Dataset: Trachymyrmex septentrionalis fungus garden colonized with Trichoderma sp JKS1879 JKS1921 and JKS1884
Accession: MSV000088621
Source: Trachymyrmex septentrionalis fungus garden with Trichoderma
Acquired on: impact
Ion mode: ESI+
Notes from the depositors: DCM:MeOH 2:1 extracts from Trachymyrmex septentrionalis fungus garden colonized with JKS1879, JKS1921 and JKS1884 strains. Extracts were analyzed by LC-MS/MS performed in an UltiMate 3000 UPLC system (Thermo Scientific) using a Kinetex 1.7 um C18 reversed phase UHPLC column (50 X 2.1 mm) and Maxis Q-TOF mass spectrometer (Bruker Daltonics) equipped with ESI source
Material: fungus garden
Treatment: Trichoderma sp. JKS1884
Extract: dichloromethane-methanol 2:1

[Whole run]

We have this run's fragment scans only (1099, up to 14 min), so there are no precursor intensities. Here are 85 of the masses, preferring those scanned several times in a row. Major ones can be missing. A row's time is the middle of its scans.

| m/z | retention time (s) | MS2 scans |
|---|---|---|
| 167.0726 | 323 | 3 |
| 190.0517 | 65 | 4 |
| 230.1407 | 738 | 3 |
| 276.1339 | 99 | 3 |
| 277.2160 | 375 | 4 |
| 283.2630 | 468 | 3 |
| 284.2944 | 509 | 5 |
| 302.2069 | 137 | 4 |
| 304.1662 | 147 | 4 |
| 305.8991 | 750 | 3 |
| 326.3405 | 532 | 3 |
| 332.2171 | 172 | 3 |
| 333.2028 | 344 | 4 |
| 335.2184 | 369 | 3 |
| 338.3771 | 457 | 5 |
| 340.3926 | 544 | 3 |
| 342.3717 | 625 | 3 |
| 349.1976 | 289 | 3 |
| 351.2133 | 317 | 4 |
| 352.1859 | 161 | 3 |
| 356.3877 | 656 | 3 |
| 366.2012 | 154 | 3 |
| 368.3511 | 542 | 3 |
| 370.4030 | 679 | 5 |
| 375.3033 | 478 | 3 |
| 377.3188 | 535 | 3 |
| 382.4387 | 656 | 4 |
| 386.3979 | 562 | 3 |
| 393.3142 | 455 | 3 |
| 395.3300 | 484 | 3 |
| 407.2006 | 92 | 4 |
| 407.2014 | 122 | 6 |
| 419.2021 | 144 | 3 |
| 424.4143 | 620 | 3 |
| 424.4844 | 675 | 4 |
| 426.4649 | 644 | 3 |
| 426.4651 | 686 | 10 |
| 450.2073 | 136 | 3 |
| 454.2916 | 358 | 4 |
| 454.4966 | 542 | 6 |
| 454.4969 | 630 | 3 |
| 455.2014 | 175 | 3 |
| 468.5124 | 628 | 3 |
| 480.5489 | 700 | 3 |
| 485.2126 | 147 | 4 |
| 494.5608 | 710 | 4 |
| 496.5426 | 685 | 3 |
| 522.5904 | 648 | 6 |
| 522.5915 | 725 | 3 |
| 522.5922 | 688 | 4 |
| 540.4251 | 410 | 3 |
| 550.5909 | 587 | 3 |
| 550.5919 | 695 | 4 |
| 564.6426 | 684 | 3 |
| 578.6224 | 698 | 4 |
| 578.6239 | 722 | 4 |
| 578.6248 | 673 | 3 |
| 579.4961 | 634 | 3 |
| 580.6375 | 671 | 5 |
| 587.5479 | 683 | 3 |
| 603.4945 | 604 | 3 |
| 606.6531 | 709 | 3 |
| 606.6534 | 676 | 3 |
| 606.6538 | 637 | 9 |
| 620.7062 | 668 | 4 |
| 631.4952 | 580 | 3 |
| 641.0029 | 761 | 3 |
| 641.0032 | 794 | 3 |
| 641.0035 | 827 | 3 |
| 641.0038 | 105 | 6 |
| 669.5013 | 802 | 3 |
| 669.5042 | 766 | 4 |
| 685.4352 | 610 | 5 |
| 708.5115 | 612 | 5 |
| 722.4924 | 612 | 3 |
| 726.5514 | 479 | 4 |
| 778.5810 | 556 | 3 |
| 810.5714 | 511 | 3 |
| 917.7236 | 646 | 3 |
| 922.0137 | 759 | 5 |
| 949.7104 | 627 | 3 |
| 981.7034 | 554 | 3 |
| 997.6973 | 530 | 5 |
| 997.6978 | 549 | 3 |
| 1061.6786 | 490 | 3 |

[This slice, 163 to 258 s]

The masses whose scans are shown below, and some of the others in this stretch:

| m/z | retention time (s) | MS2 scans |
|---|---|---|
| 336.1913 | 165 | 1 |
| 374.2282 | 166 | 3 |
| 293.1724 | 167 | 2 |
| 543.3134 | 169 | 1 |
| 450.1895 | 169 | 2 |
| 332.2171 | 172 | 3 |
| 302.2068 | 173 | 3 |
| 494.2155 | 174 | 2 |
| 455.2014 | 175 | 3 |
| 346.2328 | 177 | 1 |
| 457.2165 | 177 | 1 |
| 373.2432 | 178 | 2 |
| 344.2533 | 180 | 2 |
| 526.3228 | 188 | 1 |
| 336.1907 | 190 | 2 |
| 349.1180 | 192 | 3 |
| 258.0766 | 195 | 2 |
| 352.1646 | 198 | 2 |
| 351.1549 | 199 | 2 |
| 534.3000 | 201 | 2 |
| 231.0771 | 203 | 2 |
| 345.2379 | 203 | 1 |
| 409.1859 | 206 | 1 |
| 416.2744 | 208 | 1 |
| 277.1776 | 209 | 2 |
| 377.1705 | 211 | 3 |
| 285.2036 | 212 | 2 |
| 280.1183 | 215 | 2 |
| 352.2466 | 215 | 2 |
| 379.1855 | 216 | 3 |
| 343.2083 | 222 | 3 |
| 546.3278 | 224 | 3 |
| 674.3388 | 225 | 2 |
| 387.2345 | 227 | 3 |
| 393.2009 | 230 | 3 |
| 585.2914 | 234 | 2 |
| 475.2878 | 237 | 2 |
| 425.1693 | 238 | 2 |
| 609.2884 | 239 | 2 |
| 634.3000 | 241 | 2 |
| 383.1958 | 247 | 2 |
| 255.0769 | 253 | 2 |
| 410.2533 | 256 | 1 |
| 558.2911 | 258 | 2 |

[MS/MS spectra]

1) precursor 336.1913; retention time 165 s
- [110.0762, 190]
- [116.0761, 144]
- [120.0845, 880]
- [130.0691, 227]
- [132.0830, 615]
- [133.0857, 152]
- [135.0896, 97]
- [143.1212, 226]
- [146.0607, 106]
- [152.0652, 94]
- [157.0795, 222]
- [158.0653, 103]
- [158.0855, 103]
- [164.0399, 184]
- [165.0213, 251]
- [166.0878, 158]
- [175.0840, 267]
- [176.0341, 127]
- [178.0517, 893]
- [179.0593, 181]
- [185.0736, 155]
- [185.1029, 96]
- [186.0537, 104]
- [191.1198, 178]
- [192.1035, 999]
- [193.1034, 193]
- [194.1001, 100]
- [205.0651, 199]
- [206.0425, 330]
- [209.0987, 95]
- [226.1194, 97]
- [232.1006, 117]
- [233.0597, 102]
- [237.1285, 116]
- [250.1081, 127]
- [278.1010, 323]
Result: Ion formula C17H26N3O4+; adduct and structure open. A better scan would help confirm this. Some main peaks are unassigned, so the spectrum may be mixed.

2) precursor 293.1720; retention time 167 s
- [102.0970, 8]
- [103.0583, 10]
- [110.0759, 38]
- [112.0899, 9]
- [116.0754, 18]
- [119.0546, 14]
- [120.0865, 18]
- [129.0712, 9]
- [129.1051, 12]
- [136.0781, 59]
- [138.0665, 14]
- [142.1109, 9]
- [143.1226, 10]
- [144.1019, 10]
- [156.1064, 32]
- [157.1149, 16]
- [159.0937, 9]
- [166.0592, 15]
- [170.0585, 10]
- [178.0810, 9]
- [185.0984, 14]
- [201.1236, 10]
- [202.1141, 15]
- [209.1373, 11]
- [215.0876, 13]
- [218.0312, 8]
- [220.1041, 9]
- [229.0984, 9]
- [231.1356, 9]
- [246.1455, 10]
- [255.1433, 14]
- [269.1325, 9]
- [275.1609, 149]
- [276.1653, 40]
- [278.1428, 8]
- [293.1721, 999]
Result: Fragments: 231.1356 C13H20NaO2+, 129.0712 C10H9+. Ion formula probably C15H26NaO4+.

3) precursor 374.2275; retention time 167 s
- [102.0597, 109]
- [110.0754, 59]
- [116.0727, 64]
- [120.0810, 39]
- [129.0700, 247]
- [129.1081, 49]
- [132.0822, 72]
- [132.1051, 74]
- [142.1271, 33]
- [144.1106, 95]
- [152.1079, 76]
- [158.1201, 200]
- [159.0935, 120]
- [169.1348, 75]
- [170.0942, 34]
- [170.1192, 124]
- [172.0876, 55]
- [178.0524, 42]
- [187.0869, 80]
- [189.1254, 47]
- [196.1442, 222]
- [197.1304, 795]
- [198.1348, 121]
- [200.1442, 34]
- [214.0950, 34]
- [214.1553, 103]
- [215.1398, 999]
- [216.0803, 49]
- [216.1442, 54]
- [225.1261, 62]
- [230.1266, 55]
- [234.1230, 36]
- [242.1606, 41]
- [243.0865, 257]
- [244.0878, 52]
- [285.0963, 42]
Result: Ion C17H32N3O6+, likely [M+H]+ of C17H31N3O6; structure open.

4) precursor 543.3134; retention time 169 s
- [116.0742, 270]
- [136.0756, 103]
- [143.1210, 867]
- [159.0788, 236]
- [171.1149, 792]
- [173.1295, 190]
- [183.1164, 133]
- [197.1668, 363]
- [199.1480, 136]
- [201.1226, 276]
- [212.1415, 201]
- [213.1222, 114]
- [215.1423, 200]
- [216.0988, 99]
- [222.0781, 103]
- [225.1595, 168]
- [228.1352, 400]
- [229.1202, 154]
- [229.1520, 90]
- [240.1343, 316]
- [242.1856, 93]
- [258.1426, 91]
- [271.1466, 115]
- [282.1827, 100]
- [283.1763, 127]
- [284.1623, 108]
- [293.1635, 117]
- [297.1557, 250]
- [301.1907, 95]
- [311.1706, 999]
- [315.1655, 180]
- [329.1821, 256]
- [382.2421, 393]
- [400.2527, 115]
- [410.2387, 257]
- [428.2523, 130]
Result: Assigned ions: 228.1352 C10H18N3O3+, 212.1415 C10H18N3O2+, 197.1668 C11H21N2O+, 171.1149 C8H15N2O2+. Ion C24H43N6O8+, likely [M+H]+ of C24H42N6O8; structure open.

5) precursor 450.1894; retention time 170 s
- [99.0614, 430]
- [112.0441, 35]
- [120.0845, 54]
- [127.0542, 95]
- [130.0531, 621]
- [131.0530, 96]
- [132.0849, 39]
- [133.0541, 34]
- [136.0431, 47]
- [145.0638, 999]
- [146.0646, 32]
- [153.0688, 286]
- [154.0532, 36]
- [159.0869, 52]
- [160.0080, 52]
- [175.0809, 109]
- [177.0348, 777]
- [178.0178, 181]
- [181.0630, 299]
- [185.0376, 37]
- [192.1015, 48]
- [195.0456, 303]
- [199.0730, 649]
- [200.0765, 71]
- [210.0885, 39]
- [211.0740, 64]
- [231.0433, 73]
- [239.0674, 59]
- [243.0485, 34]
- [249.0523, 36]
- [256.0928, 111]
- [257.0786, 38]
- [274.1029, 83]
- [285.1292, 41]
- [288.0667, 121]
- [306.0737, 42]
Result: Ion C18H32N3O8S+, likely [M+H]+ of C18H31N3O8S; structure open.

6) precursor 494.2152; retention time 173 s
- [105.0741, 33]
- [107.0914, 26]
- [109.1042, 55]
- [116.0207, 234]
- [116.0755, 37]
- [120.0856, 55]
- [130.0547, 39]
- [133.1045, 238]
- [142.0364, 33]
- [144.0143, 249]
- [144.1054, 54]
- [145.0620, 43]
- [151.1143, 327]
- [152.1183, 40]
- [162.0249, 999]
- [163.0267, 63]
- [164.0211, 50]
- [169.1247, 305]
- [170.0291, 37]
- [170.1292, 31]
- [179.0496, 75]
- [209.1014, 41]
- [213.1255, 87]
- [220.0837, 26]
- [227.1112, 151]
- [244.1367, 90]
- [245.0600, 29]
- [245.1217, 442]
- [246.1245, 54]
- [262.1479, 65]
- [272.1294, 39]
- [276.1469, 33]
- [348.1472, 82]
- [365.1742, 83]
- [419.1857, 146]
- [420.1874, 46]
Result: Peaks explained: 419.1857 C18H31N2O7S+, 245.1217 C12H21O3S+, 227.1112 C12H19O2S+, 133.1045 C7H17S+. Ion C20H36N3O9S+, likely [M+H]+ of C20H35N3O9S; structure open.
Structure candidates for C20H35N3O9S [M+H]+, most likely first: NC(CCC(=O)NC(CSC(CCCCCCCO)CC(=O)O)C(=O)NCC(=O)O)C(=O)O (in silico) 0.18; none of these 0.82

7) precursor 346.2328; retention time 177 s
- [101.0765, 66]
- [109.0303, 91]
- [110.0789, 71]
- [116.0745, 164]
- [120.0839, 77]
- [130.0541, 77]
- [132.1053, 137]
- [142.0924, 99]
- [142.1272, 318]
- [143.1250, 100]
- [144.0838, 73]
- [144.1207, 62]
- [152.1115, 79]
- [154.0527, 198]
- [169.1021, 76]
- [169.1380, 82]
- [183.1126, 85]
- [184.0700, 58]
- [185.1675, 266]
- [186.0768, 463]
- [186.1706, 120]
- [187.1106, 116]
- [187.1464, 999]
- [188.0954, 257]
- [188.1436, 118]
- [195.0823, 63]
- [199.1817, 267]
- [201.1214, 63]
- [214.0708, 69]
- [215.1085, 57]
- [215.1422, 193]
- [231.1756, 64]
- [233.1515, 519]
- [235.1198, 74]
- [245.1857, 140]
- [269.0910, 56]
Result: Peaks explained: 245.1857 C12H25N2O3+, 233.1515 C10H21N2O4+, 199.1817 C11H23N2O+, 188.1436 C13H18N+, 187.1464 C9H19N2O2+, 186.0768 C8H12NO4+. Ion C16H32N3O5+, likely [M+H]+ of C16H31N3O5; structure open.

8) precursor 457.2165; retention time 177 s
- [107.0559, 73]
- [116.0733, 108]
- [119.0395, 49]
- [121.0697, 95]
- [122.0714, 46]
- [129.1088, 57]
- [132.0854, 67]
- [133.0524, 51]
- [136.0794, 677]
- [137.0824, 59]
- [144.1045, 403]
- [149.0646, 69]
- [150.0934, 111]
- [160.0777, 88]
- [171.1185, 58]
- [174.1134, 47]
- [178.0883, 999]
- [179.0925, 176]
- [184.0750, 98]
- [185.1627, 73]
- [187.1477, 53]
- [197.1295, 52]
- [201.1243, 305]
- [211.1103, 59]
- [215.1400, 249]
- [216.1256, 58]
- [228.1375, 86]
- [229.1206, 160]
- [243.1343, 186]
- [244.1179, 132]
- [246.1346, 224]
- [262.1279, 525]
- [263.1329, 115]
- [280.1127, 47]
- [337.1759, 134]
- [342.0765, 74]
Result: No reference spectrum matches. No formula scored well. Low-mass fragments fit 171.1185 C13H15+, 150.0934 C9H12NO+.

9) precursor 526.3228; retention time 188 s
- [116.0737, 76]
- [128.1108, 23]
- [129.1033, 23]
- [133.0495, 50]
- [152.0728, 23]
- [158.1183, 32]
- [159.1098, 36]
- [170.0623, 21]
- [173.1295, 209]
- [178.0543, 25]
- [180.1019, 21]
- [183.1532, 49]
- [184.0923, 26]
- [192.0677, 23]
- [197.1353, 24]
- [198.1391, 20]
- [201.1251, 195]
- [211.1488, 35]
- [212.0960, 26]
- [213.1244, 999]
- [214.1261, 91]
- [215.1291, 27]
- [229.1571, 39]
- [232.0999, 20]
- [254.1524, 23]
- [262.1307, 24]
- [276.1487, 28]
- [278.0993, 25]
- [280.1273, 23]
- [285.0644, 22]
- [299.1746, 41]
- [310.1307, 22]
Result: Ion C25H44N5O7+, likely [M+H]+ of C25H43N5O7; structure open.
Structure candidates for C25H43N5O7 [M+H]+, most likely first: CCC(C)C(NC(=O)C(CO)NC(=O)C(N)CC(C)C)C(=O)N1CCCC1C(=O)N1CCCC1C(=O)O 0.10; none of these 0.90

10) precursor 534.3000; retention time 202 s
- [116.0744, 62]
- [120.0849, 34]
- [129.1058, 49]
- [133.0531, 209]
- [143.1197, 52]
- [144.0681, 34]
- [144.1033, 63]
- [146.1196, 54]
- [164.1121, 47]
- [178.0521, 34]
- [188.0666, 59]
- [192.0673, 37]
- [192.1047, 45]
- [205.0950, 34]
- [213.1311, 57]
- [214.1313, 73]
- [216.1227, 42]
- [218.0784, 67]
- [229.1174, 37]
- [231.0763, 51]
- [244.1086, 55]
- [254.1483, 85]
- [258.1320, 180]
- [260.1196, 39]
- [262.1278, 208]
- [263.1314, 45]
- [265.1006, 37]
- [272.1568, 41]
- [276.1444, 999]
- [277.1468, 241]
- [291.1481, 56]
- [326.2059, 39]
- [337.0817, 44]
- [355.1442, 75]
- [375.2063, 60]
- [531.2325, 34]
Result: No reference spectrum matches. No formula scored well. Low-mass fragments fit 146.1196 C7H16NO2+, 143.1197 C7H15N2O+.

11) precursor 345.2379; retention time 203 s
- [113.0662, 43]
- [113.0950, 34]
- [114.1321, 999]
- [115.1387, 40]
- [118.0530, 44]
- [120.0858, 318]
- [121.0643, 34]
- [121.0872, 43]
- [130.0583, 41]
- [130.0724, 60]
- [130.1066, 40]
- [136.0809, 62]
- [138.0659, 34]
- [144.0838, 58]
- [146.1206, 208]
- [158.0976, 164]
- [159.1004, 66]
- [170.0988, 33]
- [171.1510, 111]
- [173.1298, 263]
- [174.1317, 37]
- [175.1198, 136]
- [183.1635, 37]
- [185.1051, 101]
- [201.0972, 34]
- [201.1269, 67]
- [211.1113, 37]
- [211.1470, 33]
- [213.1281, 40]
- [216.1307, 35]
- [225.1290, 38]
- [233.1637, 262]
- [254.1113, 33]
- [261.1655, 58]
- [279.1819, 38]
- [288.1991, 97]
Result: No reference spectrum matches. No formula scored well. Low-mass fragments fit 171.1510 C9H19N2O+, 158.0976 C11H12N+.

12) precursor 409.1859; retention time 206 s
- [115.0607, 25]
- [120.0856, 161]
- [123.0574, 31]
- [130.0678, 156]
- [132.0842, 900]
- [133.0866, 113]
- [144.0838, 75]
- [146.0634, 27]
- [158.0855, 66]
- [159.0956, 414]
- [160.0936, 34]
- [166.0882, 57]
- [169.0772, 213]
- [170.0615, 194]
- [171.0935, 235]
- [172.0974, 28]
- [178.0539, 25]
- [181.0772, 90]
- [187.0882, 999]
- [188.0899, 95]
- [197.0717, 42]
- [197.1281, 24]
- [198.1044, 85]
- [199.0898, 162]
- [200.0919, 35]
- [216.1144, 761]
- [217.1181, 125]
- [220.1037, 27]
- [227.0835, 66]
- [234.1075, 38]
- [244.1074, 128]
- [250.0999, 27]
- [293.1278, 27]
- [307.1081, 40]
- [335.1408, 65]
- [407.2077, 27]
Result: Assigned ions: 216.1144 C12H14N3O+, 187.0882 C11H11N2O+. Ion formula C22H25N4O4+; adduct and structure open.

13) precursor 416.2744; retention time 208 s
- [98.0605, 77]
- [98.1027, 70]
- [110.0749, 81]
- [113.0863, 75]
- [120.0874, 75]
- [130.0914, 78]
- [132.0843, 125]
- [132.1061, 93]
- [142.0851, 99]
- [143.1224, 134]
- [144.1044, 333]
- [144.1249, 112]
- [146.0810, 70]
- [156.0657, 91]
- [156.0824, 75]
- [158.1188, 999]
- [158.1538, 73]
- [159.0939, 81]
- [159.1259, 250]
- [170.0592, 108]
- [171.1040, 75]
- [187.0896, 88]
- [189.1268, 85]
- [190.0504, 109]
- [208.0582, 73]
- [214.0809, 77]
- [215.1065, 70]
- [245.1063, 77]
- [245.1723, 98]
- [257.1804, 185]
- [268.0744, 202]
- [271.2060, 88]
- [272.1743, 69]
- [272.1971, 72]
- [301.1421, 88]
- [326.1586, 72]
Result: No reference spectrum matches. No formula scored well. Low-mass fragments fit 156.0824 C11H10N+, 146.0810 C6H12NO3+.

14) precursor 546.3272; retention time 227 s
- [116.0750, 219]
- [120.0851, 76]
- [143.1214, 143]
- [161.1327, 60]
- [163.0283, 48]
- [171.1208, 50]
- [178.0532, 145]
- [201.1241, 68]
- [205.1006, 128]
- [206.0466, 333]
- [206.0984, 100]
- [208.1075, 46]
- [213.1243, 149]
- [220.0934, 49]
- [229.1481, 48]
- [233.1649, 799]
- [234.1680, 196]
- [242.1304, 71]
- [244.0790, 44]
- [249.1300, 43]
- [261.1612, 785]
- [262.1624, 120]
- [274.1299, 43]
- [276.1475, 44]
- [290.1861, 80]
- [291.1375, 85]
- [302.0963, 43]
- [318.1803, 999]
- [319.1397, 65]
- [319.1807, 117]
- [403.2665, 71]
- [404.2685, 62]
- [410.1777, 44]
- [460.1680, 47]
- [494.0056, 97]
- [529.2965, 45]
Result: Ion C28H44N5O6+, likely [M+H]+ of C28H43N5O6; structure open. Class: Polypeptides.

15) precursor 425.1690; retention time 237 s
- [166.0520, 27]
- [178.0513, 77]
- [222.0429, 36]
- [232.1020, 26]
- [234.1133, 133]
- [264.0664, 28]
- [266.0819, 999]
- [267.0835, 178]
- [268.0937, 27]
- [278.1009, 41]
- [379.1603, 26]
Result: Assigned ions: 266.0819 C16H12NO3+, 234.1133 C13H16NO3+. Ion C23H25N2O6+, likely [M+H]+ of C23H24N2O6; structure open.

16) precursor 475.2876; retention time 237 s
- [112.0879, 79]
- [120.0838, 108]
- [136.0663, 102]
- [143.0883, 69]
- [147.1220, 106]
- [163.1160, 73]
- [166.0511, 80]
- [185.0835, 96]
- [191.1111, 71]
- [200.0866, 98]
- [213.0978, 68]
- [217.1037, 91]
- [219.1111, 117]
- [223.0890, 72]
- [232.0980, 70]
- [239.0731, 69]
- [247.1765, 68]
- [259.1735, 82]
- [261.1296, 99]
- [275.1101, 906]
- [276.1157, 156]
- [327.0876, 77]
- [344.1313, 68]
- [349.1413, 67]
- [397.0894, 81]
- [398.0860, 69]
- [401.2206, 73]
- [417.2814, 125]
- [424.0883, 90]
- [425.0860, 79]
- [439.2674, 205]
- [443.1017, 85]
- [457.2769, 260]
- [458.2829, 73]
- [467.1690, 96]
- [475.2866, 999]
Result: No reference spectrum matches. No formula scored well. Losses from the precursor: 2 H2O to 439.2674.

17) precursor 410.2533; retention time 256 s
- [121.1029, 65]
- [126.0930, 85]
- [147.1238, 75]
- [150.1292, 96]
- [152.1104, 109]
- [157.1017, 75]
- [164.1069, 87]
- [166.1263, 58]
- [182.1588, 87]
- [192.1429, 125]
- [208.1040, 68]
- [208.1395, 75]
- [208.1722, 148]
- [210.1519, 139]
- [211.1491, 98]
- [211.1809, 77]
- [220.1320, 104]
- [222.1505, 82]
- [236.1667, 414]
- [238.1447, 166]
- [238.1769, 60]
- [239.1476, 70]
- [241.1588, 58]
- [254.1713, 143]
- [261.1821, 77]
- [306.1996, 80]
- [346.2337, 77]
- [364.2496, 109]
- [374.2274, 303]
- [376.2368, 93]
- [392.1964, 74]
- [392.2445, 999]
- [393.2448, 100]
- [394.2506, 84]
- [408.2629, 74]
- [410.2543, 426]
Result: Fragment formulas: 392.2445 C22H34NO5+, 238.1447 C13H20NO3+, 236.1667 C14H22NO2+, 208.1722 C13H22NO+. Ion formula C22H36NO6+; adduct and structure open.

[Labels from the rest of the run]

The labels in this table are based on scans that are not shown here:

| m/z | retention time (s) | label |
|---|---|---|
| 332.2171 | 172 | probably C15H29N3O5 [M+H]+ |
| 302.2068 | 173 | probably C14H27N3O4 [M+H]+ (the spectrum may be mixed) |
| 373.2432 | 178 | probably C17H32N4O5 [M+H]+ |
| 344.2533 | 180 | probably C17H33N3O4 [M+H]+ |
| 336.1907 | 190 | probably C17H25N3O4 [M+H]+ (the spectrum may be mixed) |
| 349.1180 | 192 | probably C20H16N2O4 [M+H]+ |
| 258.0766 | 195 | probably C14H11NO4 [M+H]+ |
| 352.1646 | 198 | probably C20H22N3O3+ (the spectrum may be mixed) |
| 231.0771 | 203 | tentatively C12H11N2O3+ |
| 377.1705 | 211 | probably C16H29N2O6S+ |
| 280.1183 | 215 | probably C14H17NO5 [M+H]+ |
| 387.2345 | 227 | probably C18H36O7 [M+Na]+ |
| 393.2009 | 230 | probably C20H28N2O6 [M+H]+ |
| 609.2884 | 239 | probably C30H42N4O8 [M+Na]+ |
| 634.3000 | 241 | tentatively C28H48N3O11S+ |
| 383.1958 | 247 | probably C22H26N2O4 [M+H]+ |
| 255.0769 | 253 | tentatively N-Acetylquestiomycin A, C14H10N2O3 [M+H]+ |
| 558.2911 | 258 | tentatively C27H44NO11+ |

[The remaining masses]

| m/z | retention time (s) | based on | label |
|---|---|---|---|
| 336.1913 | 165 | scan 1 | probably C17H26N3O4+ (the spectrum may be mixed) |
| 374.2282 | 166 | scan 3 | probably C17H31N3O6 [M+H]+ |
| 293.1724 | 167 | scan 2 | tentatively C15H26NaO4+ |
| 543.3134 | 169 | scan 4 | probably C24H42N6O8 [M+H]+ |
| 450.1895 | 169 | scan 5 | probably C18H31N3O8S [M+H]+ |
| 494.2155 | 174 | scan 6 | probably C20H35N3O9S [M+H]+ |
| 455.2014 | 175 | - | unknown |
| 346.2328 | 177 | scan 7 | probably C16H31N3O5 [M+H]+ |
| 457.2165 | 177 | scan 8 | unknown |
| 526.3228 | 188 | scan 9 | probably C25H43N5O7 [M+H]+ |
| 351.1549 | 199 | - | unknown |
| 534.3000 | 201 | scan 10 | unknown |
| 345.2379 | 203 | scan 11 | unknown |
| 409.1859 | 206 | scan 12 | C22H25N4O4+ |
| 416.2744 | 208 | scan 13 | unknown |
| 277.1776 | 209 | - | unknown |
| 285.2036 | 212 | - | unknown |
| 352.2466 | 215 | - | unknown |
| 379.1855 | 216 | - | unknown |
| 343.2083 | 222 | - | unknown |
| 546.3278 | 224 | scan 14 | probably C28H43N5O6 [M+H]+ |
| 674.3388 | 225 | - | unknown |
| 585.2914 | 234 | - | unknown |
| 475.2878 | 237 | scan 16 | unknown |
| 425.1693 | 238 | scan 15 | probably C23H24N2O6 [M+H]+ |
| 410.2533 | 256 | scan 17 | C22H36NO6+ |